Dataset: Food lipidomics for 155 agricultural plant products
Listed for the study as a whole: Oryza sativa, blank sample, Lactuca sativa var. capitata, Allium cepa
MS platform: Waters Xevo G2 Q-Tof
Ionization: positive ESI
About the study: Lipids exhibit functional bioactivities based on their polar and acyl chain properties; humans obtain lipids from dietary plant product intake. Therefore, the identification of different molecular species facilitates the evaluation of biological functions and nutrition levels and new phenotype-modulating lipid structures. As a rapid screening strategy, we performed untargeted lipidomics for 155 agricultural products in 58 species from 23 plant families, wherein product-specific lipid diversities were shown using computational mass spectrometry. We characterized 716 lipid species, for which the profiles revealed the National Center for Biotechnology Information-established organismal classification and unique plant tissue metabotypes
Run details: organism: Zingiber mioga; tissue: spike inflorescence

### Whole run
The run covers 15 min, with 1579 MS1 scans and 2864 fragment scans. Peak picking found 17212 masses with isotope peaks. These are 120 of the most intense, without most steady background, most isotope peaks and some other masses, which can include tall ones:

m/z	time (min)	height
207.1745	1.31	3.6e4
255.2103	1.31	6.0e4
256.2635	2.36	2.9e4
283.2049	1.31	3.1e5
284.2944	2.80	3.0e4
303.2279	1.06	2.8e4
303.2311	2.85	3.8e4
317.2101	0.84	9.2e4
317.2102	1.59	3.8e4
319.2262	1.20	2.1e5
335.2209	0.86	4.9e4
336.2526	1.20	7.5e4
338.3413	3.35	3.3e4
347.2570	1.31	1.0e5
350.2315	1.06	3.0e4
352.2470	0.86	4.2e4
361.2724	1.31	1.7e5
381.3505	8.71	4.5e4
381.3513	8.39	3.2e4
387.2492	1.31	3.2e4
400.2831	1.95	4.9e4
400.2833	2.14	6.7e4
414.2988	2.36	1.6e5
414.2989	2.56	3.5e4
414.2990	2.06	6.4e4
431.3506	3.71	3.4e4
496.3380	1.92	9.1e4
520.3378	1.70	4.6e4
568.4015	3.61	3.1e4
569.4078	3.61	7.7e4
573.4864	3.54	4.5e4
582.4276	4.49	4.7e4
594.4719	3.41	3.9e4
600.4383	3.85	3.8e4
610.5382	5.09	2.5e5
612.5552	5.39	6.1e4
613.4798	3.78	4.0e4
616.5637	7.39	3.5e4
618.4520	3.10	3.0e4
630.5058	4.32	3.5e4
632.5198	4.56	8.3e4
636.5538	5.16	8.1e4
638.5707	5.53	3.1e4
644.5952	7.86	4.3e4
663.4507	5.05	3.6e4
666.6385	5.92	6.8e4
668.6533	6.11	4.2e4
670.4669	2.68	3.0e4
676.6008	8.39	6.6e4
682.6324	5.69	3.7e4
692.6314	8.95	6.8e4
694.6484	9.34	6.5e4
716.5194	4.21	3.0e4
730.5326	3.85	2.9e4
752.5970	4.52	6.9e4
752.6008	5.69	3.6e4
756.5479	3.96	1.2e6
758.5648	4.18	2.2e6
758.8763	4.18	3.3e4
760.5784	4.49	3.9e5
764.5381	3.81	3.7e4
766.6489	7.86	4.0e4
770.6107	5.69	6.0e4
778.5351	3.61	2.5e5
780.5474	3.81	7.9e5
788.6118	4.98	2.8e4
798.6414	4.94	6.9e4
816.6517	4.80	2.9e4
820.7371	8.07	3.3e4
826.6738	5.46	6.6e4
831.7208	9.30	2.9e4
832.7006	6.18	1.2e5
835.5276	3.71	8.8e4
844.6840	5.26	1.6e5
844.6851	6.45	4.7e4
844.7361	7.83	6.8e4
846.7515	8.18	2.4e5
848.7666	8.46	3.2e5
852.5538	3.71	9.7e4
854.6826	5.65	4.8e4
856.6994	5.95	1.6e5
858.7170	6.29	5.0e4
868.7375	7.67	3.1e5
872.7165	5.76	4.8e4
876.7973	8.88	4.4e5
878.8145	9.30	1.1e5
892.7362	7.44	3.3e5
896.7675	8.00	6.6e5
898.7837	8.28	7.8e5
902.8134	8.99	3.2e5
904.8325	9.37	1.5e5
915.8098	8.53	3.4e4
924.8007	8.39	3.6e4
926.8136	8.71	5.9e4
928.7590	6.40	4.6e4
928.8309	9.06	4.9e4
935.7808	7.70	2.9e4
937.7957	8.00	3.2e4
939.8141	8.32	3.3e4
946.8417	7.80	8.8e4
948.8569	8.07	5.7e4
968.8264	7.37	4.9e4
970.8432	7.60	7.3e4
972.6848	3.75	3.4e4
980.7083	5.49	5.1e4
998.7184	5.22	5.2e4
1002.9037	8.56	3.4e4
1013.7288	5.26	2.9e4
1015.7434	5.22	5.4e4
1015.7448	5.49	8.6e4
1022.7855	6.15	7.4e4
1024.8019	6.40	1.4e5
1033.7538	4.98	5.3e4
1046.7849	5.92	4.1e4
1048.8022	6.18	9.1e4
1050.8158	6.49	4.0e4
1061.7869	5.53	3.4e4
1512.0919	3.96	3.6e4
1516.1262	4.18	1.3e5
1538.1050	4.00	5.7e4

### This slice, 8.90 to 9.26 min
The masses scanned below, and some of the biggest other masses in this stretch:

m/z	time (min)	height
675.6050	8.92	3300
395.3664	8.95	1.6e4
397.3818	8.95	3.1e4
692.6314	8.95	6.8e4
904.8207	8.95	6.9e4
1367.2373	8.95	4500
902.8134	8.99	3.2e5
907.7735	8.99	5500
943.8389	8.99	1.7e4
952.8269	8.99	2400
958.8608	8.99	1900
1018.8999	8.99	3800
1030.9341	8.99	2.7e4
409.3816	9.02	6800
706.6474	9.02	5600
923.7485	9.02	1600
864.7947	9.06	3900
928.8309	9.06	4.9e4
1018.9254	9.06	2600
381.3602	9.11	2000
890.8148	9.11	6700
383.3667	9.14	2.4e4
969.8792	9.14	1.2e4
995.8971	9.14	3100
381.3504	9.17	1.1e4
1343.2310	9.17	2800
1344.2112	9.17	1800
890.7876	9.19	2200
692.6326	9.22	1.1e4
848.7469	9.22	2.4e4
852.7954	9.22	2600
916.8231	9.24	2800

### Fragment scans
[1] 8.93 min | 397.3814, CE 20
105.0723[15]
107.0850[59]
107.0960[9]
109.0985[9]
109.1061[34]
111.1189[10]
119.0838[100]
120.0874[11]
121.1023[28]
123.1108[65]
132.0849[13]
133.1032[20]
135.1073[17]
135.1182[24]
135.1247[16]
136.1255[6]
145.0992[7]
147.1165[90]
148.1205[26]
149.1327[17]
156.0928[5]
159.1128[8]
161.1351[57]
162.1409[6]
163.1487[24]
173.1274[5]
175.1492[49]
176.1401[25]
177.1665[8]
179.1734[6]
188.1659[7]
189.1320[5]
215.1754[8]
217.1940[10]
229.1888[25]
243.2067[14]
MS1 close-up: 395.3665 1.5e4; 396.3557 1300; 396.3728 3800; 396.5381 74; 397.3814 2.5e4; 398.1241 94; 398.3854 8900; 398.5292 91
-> Best ion formula, uncertain: C29H49+. Much of the strong signal is not assigned to this ion.

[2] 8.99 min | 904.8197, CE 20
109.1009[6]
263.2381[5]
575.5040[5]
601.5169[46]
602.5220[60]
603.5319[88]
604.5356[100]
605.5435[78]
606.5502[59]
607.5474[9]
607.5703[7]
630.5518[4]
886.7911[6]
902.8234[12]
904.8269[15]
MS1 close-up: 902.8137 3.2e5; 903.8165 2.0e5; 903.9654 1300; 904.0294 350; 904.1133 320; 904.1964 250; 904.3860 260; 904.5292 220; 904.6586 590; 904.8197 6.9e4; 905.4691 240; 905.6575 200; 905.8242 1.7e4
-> Ion formula C57H108NO6+; adduct and structure open. The selected precursor is its M+2 isotope peak.

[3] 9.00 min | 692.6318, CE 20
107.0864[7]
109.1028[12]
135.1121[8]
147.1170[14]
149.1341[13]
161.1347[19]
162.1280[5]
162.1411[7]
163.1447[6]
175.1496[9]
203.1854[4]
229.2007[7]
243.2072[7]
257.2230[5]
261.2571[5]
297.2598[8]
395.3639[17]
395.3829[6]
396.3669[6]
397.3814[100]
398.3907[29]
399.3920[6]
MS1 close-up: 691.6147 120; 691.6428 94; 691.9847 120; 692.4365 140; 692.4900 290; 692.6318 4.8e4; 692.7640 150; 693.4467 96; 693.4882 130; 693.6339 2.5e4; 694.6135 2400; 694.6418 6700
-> Ion C47H82NO2+, likely [M+NH4]+ of C47H78O2; structure open. Likely class: Steroids and steroid derivatives. A better scan would help confirm this.
Ranked candidates for C47H78O2 [M+NH4]+:
- SE 29:1/18:3, CCC=CCC=CCC=CCCCCCCCC(=O)OC1CCC2(C)C(=CCC3C2CCC2(C)C(C(C)CCC(CC)C(C)C)CCC32)C1 (0.19)
- CCCCCC=CCC=CCC=CCCCCC(=O)OC1CCC2(C)C(=CCC3C2CCC2(C)C(C(C)CCC(CC)C(C)C)CCC32)C1 (0.11)
- CCC=CCC=CCC=CCCCCCCCCC(=O)OC1CCC2(C)C(=CCC3C2CCC2(C)C(C(C)CCC(C)C(C)C)CCC32)C1 (0.08)
- something else (0.62)
Peak assignments:
- 107.0864 = C8H11+
- 147.1170 = C11H15+
- 162.1280 = C11H16N+
- 261.2571 = C19H33+
- 397.3814 = C29H49+
- 398.3907 = C29H50+•

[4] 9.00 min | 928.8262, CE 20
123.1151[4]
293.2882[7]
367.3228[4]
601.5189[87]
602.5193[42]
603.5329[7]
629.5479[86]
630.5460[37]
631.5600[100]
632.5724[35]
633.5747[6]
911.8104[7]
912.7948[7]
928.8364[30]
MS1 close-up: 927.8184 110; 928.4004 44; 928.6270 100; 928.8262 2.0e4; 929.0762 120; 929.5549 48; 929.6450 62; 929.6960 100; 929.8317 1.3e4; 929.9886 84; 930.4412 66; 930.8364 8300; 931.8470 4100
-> Ion formula C59H110NO6+; adduct and structure open. Likely class: Glycerolipids.
Peak assignments:
- 601.5189 = C39H69O4+
- 603.5329 = C39H71O4+
- 629.5479 = C41H73O4+
- 630.5460 = C40H72NO4+
- 632.5724 = C41H76O4+•
- 911.8104 = C59H107O6+ (NH3 lost)
- 928.8364 = precursor

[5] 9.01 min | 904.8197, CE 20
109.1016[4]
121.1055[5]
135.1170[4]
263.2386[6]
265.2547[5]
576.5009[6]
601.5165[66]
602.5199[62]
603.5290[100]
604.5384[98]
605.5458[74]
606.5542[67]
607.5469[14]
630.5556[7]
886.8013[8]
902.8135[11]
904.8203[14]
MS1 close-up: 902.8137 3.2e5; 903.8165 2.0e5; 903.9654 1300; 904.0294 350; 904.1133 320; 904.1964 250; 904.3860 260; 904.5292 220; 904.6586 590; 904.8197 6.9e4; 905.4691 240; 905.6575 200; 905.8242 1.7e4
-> Ion formula C57H108NO6+; adduct and structure open. The selected precursor is its M+2 isotope peak.

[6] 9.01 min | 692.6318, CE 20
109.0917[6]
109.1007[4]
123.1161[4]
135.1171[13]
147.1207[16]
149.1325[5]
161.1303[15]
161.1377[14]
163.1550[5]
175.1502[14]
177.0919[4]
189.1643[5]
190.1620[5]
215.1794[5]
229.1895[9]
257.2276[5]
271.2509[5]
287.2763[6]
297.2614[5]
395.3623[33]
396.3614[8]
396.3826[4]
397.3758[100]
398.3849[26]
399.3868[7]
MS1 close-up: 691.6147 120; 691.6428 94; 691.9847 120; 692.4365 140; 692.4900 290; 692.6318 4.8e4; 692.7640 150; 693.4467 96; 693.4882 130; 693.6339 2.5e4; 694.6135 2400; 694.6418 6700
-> Ion C47H82NO2+, likely [M+NH4]+ of C47H78O2; structure open. Much of the strong signal is not assigned to this ion.

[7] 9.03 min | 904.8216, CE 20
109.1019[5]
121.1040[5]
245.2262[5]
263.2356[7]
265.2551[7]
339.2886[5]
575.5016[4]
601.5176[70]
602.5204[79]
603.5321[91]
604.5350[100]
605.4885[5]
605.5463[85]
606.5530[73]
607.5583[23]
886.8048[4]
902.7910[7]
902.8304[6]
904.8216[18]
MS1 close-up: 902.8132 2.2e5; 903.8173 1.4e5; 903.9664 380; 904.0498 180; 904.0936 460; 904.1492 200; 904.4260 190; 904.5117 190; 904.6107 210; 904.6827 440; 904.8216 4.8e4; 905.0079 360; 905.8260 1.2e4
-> Ion formula C57H108NO6+; adduct and structure open. The selected precursor is its M+2 isotope peak.

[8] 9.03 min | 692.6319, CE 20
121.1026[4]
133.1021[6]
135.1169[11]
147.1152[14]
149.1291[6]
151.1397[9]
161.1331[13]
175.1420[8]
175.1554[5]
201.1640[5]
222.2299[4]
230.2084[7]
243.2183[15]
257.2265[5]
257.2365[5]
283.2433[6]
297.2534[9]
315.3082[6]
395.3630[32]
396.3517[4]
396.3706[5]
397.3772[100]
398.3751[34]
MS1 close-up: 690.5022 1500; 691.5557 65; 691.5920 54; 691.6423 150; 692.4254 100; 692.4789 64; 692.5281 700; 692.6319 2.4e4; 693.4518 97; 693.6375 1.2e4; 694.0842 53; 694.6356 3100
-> Ion formula C47H82NO2+; adduct and structure open. A better scan would help confirm this. Much of the strong signal is not assigned to this ion.

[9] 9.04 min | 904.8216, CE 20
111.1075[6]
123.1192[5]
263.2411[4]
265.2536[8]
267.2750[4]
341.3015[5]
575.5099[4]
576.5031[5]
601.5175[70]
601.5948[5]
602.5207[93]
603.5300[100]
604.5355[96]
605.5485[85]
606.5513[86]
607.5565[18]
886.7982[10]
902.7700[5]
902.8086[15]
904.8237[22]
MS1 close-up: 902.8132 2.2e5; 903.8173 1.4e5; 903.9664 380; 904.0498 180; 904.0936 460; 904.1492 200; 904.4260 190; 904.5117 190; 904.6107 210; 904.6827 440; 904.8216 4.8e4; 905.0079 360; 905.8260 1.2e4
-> Ion formula C57H108NO6+; adduct and structure open. The selected precursor is its M+2 isotope peak.

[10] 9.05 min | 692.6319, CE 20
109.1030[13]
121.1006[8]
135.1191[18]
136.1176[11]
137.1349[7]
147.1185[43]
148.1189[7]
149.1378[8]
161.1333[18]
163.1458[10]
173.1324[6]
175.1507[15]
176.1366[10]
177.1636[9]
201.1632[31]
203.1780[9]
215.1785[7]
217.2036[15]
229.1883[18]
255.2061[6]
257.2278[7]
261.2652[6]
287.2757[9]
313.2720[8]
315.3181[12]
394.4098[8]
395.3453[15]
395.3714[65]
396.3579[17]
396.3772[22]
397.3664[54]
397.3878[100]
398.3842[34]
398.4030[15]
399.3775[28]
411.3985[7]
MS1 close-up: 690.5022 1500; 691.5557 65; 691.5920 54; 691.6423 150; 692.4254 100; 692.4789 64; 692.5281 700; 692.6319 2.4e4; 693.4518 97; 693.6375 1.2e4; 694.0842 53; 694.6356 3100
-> Ion formula C47H82NO2+; adduct and structure open. A better scan would help confirm this. Much of the strong signal is not assigned to this ion.

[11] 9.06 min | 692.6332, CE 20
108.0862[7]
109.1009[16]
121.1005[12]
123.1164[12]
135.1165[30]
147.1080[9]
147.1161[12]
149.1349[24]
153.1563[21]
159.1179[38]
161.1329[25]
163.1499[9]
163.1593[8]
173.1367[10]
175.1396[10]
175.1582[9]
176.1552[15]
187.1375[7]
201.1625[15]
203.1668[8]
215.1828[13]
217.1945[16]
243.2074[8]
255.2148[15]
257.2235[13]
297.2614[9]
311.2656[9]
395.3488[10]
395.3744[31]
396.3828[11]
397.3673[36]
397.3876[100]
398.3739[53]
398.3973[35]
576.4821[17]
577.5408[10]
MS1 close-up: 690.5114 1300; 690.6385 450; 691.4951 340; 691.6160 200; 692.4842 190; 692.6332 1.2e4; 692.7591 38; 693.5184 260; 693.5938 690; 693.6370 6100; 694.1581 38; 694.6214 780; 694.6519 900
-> Ion formula C47H82NO2+; adduct and structure open. A better scan would help confirm this.

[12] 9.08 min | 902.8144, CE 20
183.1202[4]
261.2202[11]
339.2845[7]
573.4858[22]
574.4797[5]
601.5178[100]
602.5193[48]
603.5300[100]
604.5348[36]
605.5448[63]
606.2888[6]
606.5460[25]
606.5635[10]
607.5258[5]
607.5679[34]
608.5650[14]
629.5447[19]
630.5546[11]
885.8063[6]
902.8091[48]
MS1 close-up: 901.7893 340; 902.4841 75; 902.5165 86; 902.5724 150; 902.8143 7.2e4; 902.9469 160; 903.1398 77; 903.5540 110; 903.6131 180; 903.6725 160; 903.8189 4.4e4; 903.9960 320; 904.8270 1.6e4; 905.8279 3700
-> Ion formula C57H108NO6+; adduct and structure open. A better scan would help confirm this.

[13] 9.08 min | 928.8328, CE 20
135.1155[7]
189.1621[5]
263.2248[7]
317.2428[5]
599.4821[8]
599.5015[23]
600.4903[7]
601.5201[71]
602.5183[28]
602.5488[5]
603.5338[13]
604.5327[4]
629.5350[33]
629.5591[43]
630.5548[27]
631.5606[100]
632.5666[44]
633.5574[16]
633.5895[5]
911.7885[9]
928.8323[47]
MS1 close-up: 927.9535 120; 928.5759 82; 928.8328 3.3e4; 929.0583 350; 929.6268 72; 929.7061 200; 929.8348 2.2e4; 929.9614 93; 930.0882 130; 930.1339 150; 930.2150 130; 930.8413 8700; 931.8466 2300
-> Ion formula C59H110NO6+; adduct and structure open. Likely class: Glycerolipids. A better scan would help confirm this.
Peak assignments:
- 599.5015 = C39H67O4+
- 601.5201 = C39H69O4+
- 602.5488 = C39H72NO3+
- 603.5338 = C39H71O4+
- 604.5327 = C38H70NO4+
- 629.5350 = C40H71NO4+•
- 630.5548 = C41H74O4+•
- 928.8323 = precursor

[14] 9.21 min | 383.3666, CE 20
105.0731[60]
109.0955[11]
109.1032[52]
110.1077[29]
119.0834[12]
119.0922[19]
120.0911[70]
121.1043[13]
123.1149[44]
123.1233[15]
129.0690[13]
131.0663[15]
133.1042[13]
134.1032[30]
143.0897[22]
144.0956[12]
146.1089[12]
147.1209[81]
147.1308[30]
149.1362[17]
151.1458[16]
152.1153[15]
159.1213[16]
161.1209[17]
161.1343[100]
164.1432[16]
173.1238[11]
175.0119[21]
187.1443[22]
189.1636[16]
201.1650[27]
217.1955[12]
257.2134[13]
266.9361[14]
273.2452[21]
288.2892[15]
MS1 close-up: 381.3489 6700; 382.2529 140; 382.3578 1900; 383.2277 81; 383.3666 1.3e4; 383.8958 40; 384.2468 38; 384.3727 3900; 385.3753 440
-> Best ion formula, uncertain: C28H47+. Much of the strong signal is not assigned to this ion.

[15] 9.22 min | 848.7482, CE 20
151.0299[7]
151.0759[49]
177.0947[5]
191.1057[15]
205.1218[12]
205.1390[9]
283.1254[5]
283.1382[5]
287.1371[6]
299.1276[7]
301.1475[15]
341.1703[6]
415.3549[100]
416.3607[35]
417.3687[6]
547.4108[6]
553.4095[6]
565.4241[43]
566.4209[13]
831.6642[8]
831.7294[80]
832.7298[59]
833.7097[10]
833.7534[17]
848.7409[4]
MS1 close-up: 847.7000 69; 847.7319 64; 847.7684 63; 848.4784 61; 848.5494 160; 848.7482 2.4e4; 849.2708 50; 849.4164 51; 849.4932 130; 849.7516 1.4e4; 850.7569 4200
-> [M+NH4]+ of C56H94O4; a weak lead is Cc1c(Oc2c(O)c(C)c(C)c3c2CCC(C)(CCCC(C)CCCC(C)CCCC(C)C)O3)cc2c(c1C)OC(C)(CCCC(C)CCCC(C)CCCC(C)C)CC2 or something close to it.
Ranked candidates for C56H94O4 [M+NH4]+:
- Cc1c(Oc2c(O)c(C)c(C)c3c2CCC(C)(CCCC(C)CCCC(C)CCCC(C)C)O3)cc2c(c1C)OC(C)(CCCC(C)CCCC(C)CCCC(C)C)CC2 (0.23)
- Cc1c(O)cc2c(c1C)OC(C)(CCCC(C)C(CCC(C)CCCC(C)C)c1c(O)c(C)c(C)c3c1CCC(C)(CCCC(C)CCCC(C)CCCC(C)C)O3)CC2 (0.09)
- Cc1cc(O)c(Cc2c(C)c3c(c(C)c2O)CCC(C)(CCCC(C)CCCC(C)CCCC(C)C)O3)c2c1OC(C)(CCCC(C)CCCC(C)CCCC(C)C)CC2 (0.08)
- Cc1c(C)c2c(c(-c3c(O)c(C)c(C)c4c3CCC(C)(CCCC(C)CCCC(C)CCCC(C)C)O4)c1O)CCC(C)(CCCC(C)CCCC(C)CCCC(C)C)O2 (0.05)
- Cc1cc(O)c(CCc2c(O)cc(C)c3c2CCC(C)(CCCC(C)CCCC(C)CCCC(C)C)O3)c2c1OC(C)(CCCC(C)CCCC(C)CCCC(C)C)CC2 (0.05)
- something else (0.50)
Peak assignments:
- 151.0759 = C9H11O2+
- 191.1057 = C12H15O2+
- 205.1218 = C13H17O2+
- 299.1276 = C18H19O4+
- 415.3549 = C28H47O2+
- 565.4241 = C37H57O4+
- 566.4209 = C36H56NO4+
- 832.7298 = C56H96O4+•
- 848.7409 = precursor

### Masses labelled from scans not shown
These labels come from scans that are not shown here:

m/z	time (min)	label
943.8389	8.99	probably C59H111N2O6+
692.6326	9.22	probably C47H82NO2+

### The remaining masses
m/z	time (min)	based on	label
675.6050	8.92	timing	probably [M+H]+ of the molecule that gives 692.6314 (C47H78O2)
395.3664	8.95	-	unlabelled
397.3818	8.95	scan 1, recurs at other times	tentatively C29H49+ (the spectrum may be mixed) (perhaps background, or a peak's tail)
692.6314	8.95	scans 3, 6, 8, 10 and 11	probably C47H78O2 [M+NH4]+
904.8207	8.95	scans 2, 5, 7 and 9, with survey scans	probably an isotope peak of 902.8134
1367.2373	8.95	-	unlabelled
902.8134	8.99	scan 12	probably C57H108NO6+
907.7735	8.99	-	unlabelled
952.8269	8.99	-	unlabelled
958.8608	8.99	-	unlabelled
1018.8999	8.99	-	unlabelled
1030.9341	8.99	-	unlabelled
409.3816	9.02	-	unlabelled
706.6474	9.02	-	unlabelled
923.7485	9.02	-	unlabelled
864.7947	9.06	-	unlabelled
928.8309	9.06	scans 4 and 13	C59H110NO6+
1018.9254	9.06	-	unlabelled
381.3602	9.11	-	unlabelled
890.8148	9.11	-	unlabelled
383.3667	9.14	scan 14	tentatively C28H47+ (the spectrum may be mixed)
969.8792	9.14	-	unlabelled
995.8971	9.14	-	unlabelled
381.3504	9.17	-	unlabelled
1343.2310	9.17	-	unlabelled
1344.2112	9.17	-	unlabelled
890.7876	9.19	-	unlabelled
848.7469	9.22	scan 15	tentatively Cc1c(Oc2c(O)c(C)c(C)c3c2CCC(C)(CCCC(C)CCCC(C)CCCC(C)C)O3)cc2c(c1C)OC(C)(CCCC(C)CCCC(C)CCCC(C)C)CC2 or an isomer, C56H94O4 [M+NH4]+
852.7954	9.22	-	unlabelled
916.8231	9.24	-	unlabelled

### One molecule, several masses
- At 8.95 min, 2 masses probably come from one molecule, C47H78O2: 692.6314 [M+NH4]+ and 675.6050 [M+H]+.